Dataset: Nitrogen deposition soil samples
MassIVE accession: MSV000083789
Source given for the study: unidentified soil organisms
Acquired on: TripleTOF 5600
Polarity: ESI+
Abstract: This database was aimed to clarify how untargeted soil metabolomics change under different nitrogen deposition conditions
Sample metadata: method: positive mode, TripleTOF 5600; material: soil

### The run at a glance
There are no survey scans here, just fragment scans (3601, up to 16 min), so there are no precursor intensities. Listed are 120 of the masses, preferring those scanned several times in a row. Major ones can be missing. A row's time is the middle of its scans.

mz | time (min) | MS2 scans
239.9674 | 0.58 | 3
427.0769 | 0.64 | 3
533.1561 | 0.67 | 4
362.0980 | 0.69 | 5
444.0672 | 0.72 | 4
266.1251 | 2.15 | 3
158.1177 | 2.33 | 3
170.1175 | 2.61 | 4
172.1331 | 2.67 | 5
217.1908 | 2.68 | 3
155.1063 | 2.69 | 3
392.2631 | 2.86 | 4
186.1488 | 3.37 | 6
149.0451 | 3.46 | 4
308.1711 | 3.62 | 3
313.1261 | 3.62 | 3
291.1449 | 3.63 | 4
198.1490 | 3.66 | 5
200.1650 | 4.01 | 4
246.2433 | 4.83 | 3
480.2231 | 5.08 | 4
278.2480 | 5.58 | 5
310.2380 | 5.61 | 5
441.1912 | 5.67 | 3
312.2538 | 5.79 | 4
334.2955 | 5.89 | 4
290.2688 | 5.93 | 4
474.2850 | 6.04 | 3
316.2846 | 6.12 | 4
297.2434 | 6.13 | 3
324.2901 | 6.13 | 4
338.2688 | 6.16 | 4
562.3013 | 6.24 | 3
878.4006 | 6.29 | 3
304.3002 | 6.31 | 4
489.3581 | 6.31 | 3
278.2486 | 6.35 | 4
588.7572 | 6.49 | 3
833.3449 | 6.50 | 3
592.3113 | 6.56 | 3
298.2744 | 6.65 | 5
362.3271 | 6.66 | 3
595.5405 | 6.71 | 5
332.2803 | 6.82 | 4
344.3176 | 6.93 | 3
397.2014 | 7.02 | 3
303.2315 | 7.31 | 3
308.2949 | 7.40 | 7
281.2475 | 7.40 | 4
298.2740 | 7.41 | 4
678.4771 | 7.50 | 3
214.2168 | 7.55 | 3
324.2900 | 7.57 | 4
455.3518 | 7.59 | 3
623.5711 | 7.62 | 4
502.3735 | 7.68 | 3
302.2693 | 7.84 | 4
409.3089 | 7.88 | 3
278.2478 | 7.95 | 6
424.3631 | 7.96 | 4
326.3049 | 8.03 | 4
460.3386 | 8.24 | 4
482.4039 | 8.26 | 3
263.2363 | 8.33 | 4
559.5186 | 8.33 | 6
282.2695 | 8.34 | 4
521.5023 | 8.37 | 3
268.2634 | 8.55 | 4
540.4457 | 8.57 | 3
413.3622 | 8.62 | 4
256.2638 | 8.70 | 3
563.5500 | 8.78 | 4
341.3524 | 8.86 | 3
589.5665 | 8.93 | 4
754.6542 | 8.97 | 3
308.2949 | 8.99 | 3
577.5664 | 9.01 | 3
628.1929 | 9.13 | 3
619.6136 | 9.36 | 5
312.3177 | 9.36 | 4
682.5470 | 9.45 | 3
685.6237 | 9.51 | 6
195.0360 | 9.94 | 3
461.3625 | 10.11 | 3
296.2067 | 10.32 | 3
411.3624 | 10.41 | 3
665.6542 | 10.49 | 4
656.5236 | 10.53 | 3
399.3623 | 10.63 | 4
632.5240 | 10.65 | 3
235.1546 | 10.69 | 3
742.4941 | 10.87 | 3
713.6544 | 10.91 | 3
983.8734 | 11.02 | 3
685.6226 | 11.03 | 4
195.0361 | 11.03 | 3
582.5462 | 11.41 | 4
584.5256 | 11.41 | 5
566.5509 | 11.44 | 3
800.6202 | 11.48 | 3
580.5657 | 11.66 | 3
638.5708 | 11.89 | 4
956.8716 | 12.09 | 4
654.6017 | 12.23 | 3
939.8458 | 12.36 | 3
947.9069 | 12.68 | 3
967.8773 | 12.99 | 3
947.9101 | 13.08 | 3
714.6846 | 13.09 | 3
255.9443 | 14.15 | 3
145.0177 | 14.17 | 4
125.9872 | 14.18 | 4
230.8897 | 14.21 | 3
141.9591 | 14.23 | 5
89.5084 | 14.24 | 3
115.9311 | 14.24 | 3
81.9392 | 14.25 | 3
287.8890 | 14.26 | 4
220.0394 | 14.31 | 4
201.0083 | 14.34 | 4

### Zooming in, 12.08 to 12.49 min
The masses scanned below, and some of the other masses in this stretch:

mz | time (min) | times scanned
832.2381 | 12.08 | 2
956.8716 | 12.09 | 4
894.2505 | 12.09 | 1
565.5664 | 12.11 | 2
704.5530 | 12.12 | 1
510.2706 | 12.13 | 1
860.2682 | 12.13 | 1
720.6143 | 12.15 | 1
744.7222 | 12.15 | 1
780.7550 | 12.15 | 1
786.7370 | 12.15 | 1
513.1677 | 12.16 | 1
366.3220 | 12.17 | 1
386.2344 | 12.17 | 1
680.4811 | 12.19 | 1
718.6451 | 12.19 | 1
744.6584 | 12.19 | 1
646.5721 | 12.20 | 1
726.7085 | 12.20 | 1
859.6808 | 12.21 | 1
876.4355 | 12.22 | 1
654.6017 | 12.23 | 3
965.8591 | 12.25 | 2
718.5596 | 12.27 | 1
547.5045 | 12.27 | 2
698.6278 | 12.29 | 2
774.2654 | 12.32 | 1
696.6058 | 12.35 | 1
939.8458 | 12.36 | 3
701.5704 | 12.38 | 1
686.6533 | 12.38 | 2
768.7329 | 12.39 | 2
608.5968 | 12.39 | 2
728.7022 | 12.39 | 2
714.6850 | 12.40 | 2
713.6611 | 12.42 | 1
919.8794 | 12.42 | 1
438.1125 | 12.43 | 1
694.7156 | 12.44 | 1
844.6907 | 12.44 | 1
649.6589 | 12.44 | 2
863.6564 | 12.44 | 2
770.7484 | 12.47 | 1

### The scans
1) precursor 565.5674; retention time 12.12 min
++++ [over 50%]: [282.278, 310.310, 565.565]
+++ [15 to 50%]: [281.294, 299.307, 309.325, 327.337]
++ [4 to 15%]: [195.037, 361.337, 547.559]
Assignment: Likely N-[2-(hexadecanoylamino)ethyl]octadecanamide, CCCCCCCCCCCCCCCCCC(=O)NCCNC(=O)CCCCCCCCCCCCCCC or a close isomer (C36H72N2O2, [M+H]+). (p = 0.73).
Fragment ions: m/z 281.294 C18H37N2+ | m/z 282.278 C18H36NO+ | m/z 299.307 C18H39N2O+ | m/z 309.325 C20H41N2+ | m/z 310.310 C20H40NO+ | m/z 327.337 C20H43N2O+ | m/z 547.559 C36H71N2O+ (H2O lost) | m/z 565.565 C36H73N2O2+ precursor

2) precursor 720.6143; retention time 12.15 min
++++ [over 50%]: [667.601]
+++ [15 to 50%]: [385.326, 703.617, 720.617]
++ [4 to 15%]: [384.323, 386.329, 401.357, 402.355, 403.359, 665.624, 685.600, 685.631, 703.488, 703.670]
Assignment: Ion formula probably C42H83NNaO6+. Another ion of the same compound would help confirm this. Some main peaks are unassigned, so the spectrum may be mixed.

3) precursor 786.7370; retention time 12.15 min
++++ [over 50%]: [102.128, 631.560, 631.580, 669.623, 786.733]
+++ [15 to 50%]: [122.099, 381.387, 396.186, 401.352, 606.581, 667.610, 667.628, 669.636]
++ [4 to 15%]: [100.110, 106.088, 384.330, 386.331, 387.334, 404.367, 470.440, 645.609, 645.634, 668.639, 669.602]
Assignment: Fragments with one fitting formula: 106.088 C4H12NO2+, 102.128 C6H16N+.

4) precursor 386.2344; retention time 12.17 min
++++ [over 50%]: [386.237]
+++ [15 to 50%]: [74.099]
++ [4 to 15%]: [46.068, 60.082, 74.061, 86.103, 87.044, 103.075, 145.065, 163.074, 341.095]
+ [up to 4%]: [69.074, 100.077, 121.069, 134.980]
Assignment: Fragments with one fitting formula: 100.077 C5H10NO+, 87.044 C4H7O2+, 74.061 C3H8NO+, 60.082 C3H10N+.

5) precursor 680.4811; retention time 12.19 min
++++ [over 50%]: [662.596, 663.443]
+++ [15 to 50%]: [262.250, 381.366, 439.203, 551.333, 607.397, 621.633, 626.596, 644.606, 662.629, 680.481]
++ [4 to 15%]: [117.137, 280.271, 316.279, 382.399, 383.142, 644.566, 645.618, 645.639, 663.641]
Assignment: Ion formula probably C42H67NO4P+. The call may need more than this one scan.

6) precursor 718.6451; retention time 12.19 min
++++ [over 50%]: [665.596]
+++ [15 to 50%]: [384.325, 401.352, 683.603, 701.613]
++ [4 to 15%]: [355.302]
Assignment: C44H84N3O4+; most likely C44H80N2O4 as [M+NH4]+. No structure assigned. (p = 0.72).
Fragment ions: m/z 355.302 C25H39O+ | m/z 665.596 C44H77N2O2+ (2 H2O + NH3 lost)

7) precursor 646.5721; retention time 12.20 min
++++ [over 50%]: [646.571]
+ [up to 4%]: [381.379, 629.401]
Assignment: Composition C39H77NNaO4+; not identified further. Another ion of the same compound would help confirm this.

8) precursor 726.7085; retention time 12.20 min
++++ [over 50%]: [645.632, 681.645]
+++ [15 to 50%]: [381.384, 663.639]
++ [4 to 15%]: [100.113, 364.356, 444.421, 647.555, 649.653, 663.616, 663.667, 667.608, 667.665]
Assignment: Formula candidates: C49H92NO2+, score 0.33.

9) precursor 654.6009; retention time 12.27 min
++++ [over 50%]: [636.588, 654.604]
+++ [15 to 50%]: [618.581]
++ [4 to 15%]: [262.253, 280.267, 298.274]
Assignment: Composition C40H80NO5+; not identified further.

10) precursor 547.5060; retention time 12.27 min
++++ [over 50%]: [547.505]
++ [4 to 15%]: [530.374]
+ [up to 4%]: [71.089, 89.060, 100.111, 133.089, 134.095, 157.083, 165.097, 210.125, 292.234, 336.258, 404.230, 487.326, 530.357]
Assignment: Fragments with one fitting formula: 100.111 C6H14N+, 89.060 C4H9O2+. Often a marker: 89.060 (polyethylene glycol unit); isomers are possible.

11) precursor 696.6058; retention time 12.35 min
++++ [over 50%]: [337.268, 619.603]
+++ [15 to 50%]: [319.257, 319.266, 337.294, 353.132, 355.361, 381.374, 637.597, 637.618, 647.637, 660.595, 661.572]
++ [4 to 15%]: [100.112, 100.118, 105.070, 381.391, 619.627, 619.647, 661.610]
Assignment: Formula candidates: C42H83NO4P+, score 0.17. Losses from the precursor: H2O + NH3 to 661.572.

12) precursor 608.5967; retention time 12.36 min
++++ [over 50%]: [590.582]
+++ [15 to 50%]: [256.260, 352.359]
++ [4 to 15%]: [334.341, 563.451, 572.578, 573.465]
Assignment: Ion formula probably C39H78NO3+. A better scan would help confirm this.

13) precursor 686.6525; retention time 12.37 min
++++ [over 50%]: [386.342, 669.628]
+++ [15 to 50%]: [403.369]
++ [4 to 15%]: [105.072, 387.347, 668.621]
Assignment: C44H84N3O2+; most likely C44H80N2O2 as [M+NH4]+. No structure assigned. (p = 0.80).
Fragment ions: m/z 105.072 C8H9+ | m/z 386.342 C26H44NO+ | m/z 403.369 C26H47N2O+ | m/z 669.628 C44H81N2O2+ (NH3 lost)
Candidates for C44H80N2O2 [M+NH4]+, with the chance of each: CCCCCCCCCCCCCCCCCC(=O)NCc1cccc(CNC(=O)CCCCCCCCCCCCCCCCC)c1 0.48 | CCCCCCCCCCCCCCCCCC(=O)NCc1ccc(CNC(=O)CCCCCCCCCCCCCCCCC)cc1 0.03 | something else 0.49

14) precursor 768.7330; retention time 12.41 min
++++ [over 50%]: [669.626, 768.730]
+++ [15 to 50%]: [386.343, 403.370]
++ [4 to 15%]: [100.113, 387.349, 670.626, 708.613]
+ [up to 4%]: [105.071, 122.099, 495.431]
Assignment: Fragments with one fitting formula: 105.071 C8H9+, 100.113 C6H14N+.

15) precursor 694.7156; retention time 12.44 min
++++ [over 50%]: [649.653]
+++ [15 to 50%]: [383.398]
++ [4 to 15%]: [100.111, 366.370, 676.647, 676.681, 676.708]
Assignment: Likely inorganic or metal-containing ion. A better scan would help confirm this. (p = 0.78)

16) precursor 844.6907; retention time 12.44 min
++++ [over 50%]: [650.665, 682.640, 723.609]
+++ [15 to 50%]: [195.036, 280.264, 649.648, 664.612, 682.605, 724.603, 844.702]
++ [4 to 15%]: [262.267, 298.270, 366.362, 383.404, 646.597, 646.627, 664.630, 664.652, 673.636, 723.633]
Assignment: A weak lead: HexCer 42:1;O4, C48H93NO10, [M+H]+. (p = 0.56).
Fragment ions: m/z 280.264 C18H34NO+ | m/z 646.597 C38H80NO6+ | m/z 646.627 C46H80N+ | m/z 649.648 C43H85O3+ | m/z 650.665 C46H84N+ | m/z 664.630 C42H82NO4+ | m/z 673.636 C41H85O6+ | m/z 682.605 C41H80NO6+ | m/z 682.640 C42H84NO5+ | m/z 723.609 C44H83O7+

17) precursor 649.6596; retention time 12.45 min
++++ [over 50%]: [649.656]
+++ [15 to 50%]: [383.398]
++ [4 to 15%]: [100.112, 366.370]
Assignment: [M+H]+ of C42H84N2O2; a weak lead is N-[6-(octadecanoylamino)hexyl]octadecanamide, CCCCCCCCCCCCCCCCCC(=O)NCCCCCCNC(=O)CCCCCCCCCCCCCCCCC or something close to it. (p = 0.63). Likely class: Fatty Acyls.
Fragment ions: m/z 100.112 C6H14N+ | m/z 383.398 C24H51N2O+ | m/z 649.656 C42H85N2O2+ precursor

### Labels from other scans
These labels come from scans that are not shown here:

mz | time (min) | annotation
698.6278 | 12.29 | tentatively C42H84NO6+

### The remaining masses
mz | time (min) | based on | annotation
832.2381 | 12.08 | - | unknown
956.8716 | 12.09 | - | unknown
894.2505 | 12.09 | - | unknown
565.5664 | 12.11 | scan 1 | likely N-[2-(hexadecanoylamino)ethyl]octadecanamide or an isomer, C36H72N2O2 [M+H]+, usually a lab contaminant
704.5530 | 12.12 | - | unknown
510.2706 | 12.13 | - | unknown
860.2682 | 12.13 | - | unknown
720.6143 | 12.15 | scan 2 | tentatively C42H83NNaO6+ (the spectrum may be mixed)
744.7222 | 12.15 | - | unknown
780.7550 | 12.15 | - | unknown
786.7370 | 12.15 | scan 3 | unknown
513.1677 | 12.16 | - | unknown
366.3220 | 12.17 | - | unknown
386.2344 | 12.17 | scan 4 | unknown
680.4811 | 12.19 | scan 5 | tentatively C42H67NO4P+
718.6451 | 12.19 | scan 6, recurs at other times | probably C44H80N2O4 [M+NH4]+ (perhaps background, or a peak's tail)
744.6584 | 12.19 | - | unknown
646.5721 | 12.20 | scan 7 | probably C39H77NNaO4+
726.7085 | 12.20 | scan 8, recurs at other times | unknown (perhaps background, or a peak's tail)
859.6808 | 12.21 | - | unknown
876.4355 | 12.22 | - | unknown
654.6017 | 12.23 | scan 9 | probably C40H80NO5+
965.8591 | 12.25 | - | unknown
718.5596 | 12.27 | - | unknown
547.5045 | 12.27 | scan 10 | unknown
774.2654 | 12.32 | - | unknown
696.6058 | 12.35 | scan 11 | unknown
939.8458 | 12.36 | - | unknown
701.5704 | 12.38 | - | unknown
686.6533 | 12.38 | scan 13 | probably C44H80N2O2 [M+NH4]+
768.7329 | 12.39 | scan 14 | unknown
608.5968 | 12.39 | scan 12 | tentatively C39H78NO3+
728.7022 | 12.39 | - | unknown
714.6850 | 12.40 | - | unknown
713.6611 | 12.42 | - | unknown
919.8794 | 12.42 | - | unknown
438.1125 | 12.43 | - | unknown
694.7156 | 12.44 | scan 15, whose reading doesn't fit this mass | unknown
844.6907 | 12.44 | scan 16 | tentatively HexCer 42:1;O4, C48H93NO10 [M+H]+
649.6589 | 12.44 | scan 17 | tentatively N-[6-(octadecanoylamino)hexyl]octadecanamide or an isomer, C42H84N2O2 [M+H]+, usually a lab contaminant
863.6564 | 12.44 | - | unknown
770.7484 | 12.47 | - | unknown